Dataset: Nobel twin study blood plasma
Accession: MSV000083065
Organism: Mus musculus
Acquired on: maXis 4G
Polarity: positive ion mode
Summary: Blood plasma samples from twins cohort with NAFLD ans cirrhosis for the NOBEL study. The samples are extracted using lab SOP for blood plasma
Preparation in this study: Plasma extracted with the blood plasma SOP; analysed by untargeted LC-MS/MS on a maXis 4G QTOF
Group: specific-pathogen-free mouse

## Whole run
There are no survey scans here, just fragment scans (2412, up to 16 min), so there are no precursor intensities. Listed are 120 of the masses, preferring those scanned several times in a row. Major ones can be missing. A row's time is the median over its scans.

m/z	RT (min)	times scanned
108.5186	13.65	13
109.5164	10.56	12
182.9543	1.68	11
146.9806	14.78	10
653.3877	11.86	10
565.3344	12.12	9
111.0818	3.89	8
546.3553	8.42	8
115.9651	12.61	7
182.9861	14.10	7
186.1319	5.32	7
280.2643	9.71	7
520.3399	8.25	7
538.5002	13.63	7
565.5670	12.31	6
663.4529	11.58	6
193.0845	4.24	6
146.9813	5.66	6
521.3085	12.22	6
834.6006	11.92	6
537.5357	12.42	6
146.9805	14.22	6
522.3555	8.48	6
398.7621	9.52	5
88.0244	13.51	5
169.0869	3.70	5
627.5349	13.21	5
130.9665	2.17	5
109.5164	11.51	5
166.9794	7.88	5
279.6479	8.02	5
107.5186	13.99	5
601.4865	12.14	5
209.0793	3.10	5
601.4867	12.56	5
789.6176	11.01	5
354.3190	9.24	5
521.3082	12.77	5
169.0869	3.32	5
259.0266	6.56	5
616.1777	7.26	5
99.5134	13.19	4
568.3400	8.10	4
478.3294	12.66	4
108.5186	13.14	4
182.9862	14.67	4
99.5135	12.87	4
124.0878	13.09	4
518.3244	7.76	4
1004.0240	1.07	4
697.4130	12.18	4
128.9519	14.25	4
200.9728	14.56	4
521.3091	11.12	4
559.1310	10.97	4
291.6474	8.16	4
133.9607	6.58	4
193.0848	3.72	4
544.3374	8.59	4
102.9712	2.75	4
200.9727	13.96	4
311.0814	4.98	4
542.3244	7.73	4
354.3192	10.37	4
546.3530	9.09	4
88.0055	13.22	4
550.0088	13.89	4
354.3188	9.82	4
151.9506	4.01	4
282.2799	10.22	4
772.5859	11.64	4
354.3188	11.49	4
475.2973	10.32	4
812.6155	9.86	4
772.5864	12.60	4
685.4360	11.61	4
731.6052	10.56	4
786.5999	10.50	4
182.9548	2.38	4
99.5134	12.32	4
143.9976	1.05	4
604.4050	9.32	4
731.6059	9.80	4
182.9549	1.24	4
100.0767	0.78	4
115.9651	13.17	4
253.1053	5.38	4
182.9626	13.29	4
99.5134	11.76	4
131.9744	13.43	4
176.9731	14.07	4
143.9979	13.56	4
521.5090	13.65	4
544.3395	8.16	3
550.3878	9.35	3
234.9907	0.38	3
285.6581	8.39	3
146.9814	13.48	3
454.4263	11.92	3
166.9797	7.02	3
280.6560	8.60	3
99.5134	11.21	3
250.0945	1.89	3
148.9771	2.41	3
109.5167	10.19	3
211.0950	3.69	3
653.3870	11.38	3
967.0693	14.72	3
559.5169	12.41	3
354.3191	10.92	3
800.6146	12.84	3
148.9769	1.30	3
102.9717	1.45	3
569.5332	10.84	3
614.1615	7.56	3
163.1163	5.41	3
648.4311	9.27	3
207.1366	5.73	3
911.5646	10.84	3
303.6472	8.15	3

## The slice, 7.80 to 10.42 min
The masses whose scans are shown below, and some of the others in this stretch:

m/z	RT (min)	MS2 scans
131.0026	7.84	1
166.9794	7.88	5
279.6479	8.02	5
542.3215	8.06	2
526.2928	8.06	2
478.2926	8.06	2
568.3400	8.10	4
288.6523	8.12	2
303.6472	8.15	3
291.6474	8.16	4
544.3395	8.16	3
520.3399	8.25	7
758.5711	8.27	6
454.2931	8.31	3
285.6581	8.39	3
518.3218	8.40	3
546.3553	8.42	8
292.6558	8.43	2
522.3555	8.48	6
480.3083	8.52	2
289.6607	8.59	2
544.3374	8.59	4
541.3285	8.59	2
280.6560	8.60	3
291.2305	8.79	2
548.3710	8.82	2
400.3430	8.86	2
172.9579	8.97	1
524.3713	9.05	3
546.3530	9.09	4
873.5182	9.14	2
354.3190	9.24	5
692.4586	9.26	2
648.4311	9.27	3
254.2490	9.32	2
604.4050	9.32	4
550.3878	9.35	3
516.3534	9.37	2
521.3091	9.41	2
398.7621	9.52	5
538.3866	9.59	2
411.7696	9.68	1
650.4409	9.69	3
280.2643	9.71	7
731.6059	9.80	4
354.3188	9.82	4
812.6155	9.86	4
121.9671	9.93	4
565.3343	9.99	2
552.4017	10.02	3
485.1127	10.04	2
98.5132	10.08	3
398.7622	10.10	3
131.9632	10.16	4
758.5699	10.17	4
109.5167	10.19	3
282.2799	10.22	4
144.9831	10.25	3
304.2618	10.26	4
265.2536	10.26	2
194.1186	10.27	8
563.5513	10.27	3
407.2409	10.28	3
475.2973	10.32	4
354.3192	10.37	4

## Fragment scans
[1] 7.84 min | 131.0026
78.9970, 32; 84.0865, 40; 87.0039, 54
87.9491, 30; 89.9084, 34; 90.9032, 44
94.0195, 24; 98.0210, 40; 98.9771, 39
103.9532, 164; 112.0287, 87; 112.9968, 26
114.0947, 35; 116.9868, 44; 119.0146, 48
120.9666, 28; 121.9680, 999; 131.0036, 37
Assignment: Likely inorganic or metal-containing ion.

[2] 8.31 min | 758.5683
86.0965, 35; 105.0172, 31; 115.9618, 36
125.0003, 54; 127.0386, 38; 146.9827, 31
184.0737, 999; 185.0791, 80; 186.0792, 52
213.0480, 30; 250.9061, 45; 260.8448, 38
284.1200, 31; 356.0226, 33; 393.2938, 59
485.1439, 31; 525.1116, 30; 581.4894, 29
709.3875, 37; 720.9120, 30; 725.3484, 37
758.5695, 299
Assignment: Ion C42H81NO8P+, likely [M+H]+ of C42H80NO8P; structure open.
Peaks:
- 125.0003 = C2H6O4P+
- 184.0737 = C5H15NO4P+
- 758.5695 = C42H81NO8P+ precursor

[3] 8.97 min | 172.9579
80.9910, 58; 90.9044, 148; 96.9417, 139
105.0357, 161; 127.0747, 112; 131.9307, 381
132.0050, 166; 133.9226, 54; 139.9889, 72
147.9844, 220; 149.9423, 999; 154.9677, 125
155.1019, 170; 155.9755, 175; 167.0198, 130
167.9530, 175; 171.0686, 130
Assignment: Likely inorganic or metal-containing ion.

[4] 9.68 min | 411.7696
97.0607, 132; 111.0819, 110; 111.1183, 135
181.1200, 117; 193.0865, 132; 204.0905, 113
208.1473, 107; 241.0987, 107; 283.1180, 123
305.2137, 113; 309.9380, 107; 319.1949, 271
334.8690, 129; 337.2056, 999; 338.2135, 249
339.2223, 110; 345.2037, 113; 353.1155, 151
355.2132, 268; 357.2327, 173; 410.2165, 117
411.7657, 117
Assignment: No annotation.

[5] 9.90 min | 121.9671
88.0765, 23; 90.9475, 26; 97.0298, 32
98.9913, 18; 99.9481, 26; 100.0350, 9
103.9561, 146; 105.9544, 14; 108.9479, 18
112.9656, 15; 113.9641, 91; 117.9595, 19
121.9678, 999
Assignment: Likely inorganic or metal-containing ion.

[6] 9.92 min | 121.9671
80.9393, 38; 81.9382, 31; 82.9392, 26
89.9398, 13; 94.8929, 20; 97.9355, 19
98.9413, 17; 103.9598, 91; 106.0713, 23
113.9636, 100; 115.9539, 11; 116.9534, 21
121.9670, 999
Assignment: Likely inorganic or metal-containing ion.

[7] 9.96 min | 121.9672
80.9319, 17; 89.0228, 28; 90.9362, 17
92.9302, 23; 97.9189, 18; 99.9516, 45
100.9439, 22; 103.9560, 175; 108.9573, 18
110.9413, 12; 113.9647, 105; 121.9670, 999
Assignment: Likely inorganic or metal-containing ion. A better scan would help confirm this.

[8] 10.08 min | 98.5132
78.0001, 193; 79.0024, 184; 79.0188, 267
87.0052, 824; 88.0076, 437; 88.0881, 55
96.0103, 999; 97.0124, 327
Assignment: Not annotated.

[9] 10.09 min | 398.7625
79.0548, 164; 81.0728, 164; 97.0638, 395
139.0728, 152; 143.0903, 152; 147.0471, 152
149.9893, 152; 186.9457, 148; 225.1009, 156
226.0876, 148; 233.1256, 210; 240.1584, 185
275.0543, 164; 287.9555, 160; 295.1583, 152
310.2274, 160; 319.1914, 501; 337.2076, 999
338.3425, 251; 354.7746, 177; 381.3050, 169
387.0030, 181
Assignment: Losses from the precursor: CO2 to 354.7746.

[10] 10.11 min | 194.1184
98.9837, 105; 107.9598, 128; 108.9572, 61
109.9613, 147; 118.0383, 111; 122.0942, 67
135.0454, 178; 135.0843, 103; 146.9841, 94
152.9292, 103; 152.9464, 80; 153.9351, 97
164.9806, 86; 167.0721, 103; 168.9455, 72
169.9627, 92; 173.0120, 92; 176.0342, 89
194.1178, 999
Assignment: Tentative composition C11H16NO2+. A better scan would help confirm this.

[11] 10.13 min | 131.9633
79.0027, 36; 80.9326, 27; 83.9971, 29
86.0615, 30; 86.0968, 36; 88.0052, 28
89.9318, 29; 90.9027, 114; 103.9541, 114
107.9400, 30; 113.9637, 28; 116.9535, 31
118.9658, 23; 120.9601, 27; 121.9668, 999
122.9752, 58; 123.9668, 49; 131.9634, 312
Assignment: Likely inorganic or metal-containing ion.

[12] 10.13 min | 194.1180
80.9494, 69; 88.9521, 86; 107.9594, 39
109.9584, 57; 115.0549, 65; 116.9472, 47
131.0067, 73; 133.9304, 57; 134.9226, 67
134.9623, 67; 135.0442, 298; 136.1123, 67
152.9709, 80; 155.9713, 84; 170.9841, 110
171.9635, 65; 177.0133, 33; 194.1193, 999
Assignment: Ion C11H16NO2+, likely [M+H]+ of C11H15NO2; structure open.

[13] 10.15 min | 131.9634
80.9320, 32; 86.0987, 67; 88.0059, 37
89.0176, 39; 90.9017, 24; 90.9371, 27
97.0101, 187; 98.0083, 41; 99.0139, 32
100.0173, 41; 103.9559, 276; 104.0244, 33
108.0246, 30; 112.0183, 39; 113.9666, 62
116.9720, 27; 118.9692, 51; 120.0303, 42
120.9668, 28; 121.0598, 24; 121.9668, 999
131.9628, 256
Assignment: Likely inorganic or metal-containing ion.

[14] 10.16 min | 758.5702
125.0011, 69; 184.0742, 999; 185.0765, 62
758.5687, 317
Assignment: Tentatively the lipid PC 34:2 (C42H80NO8P, [M+H]+).
Peaks:
- 125.0011 = C2H6O4P+
- 184.0742 = C5H15NO4P+
- 758.5687 = C42H81NO8P+ precursor

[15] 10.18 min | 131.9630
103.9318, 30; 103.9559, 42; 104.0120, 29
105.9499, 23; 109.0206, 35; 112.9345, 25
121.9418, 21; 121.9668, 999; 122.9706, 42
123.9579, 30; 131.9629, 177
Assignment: Likely inorganic or metal-containing ion.

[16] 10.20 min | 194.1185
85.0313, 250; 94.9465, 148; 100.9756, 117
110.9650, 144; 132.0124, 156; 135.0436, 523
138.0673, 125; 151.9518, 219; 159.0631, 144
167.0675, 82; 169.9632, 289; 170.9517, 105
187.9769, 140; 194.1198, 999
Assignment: Tentative composition C11H16NO2+. A better scan would help confirm this.

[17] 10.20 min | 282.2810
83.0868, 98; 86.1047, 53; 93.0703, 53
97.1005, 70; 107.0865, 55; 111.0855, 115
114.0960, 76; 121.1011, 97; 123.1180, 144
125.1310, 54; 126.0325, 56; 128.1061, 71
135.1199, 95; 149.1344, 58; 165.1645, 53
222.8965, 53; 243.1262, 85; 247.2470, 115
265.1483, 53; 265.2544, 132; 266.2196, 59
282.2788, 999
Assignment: No confident match or formula.

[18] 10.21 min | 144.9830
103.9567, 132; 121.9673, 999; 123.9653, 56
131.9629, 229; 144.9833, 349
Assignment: Tentative composition C5H2N2NaS+. The call may need more than this one scan. Much of the strong signal is not assigned to this ion.

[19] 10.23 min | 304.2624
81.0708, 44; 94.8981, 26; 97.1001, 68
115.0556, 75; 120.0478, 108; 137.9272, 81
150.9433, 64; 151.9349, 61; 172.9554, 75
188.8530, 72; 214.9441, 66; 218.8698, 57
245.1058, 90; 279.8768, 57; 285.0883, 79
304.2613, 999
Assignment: The ion is C18H35NNaO+. This ion alone may not settle the call.

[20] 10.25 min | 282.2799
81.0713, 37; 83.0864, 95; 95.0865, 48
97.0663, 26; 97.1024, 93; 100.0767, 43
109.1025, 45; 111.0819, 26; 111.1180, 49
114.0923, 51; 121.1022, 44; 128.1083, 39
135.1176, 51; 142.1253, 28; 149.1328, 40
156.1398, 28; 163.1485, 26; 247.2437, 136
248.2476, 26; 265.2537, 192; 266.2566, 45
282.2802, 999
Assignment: Tentatively the lipid FA 18:1 amide (C18H35NO, [M+H]+).
Peaks:
- 81.0713 = C6H9+
- 83.0864 = C6H11+
- 95.0865 = C7H11+
- 97.0663 = C6H9O+
- 97.1024 = C7H13+
- 100.0767 = C5H10NO+
- 109.1025 = C8H13+
- 111.0819 = C7H11O+
- 111.1180 = C8H15+
- 114.0923 = C6H12NO+
- 121.1022 = C9H13+
- 128.1083 = C7H14NO+
- 135.1176 = C10H15+
- 149.1328 = C11H17+
- 156.1398 = C9H18NO+
- 247.2437 = C18H31+ (H2O + NH3 lost)
- 265.2537 = C18H33O+ (NH3 lost)
- 282.2802 = C18H36NO+ precursor

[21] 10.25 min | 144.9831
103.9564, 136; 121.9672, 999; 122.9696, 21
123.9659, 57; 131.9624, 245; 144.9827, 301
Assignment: Tentative composition C5H2N2NaS+. The call may need more than this one scan. Much of the strong signal is not assigned to this ion.

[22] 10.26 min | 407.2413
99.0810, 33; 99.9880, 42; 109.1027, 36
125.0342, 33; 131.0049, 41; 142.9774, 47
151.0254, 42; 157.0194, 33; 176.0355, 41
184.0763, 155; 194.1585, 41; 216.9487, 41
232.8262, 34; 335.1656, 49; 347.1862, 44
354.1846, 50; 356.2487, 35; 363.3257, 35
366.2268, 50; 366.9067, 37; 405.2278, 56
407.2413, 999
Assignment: No confident match or formula.

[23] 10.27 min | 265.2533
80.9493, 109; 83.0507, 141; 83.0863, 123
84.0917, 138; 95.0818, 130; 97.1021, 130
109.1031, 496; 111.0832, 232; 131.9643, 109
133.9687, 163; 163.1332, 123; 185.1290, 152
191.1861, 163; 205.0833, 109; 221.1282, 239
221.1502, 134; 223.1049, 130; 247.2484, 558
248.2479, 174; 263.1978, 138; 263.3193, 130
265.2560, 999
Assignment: Comes out with scan 20, and the two masses fit one molecule, C18H35NO, as [M+H]+ there and [M+H-NH3]+ here. The ion is then C18H33O+.

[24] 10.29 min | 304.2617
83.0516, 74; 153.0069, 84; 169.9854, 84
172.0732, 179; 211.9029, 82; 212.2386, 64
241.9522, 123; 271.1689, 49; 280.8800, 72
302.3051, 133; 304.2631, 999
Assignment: Appears at about the same time as scan 20, and the two masses fit one molecule, C18H35NO, as [M+H]+ there and [M+Na]+ here. So this ion is probably C18H35NNaO+.

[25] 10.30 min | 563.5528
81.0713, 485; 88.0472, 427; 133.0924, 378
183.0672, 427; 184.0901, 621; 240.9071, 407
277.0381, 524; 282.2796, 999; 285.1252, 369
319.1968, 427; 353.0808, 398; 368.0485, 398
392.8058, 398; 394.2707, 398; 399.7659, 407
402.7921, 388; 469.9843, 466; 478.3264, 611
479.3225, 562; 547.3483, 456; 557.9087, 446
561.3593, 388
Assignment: Elutes with scan 20, and together they fit one molecule, C18H35NO, as [M+H]+ there and [2M+H]+ here. So this ion is probably C36H71N2O2+.

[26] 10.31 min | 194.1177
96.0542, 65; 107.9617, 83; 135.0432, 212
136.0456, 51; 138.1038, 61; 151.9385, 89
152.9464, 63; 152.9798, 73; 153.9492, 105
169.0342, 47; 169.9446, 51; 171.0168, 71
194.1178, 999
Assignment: Tentative composition C11H16NO2+. A better scan would help confirm this.

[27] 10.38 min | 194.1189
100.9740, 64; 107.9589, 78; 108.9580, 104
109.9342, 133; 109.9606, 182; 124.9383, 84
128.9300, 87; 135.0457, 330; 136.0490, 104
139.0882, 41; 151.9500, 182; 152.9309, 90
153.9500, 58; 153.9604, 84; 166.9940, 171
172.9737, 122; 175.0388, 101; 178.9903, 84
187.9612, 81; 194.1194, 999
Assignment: Tentative composition C11H16NO2+. A better scan would help confirm this.

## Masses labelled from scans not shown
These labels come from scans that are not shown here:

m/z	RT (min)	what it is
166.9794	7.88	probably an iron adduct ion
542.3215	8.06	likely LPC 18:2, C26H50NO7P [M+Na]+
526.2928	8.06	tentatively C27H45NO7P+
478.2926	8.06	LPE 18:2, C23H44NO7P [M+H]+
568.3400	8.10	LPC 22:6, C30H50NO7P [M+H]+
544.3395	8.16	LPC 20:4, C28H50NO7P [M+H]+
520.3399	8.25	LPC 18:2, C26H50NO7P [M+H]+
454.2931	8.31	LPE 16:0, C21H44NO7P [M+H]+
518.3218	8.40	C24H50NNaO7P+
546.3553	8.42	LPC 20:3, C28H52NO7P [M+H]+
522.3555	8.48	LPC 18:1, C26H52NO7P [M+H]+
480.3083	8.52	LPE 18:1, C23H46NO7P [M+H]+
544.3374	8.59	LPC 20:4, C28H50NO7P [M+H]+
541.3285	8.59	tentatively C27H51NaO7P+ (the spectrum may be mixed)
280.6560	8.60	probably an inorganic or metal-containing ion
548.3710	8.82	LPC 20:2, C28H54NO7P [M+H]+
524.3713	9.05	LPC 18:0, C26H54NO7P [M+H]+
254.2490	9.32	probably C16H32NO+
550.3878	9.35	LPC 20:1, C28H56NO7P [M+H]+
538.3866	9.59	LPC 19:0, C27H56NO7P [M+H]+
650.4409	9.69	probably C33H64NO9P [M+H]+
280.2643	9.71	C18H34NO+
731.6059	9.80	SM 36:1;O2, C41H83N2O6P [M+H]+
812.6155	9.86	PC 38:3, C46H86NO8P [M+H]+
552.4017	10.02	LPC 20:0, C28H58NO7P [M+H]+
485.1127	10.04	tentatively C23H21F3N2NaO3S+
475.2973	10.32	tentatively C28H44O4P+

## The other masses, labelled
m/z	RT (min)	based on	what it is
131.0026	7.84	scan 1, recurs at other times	probably an inorganic or metal-containing ion (perhaps background, or a peak's tail)
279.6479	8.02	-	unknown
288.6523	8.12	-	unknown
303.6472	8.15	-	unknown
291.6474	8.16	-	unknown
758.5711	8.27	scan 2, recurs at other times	probably C42H80NO8P [M+H]+ (perhaps background, or a peak's tail)
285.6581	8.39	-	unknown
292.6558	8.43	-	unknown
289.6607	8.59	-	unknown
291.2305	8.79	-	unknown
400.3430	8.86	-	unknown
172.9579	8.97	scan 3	probably an inorganic or metal-containing ion
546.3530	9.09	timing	probably [M+Na]+ of the molecule that gives 524.3713 (LPC 18:0)
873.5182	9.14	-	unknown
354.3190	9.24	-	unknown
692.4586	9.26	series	probably an ethoxylated polymer, one of a series with steps of C2H4O
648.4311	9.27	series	probably an ethoxylated polymer, one of a series with steps of C2H4O
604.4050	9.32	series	probably an ethoxylated polymer, one of a series with steps of C2H4O
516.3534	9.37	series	probably an ethoxylated polymer, one of a series with steps of C2H4O
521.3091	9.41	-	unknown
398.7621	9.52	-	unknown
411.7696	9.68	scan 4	unknown
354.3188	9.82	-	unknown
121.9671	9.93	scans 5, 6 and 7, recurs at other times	probably an inorganic or metal-containing ion (perhaps background, or a peak's tail)
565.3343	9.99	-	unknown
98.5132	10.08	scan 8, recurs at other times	unknown (perhaps background, or a peak's tail)
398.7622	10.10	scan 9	unknown
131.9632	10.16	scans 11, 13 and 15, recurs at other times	probably an inorganic or metal-containing ion (perhaps background, or a peak's tail)
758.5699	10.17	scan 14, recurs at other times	tentatively PC 34:2, C42H80NO8P [M+H]+ (perhaps background, or a peak's tail)
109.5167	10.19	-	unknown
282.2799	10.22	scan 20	tentatively FA 18:1 amide, C18H35NO [M+H]+, usually a lab contaminant
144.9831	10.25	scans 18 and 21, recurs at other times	tentatively C5H2N2NaS+ (the spectrum may be mixed) (perhaps background, or a peak's tail)
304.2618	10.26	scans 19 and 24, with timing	probably [M+Na]+ of the molecule that gives 282.2799 (tentatively FA 18:1 amide), usually a lab contaminant
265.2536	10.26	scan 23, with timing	probably [M+H-NH3]+ of the molecule that gives 282.2799 (tentatively FA 18:1 amide), usually a lab contaminant
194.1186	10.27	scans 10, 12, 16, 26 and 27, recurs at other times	probably C11H15NO2 [M+H]+ (perhaps background, or a peak's tail)
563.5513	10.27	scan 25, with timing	probably [2M+H]+ of the molecule that gives 282.2799 (tentatively FA 18:1 amide), usually a lab contaminant
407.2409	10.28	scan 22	unknown
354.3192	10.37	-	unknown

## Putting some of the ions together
- At 9.05 min, 2 masses probably come from one molecule, LPC 18:0 (C26H54NO7P): 524.3713 [M+H]+ and 546.3530 [M+Na]+.
- At 10.22 min, 4 masses probably come from one molecule, tentatively FA 18:1 amide (C18H35NO), usually a lab contaminant: 282.2799 [M+H]+, 304.2618 [M+Na]+, 563.5513 [2M+H]+ and 265.2536 [M+H-NH3]+.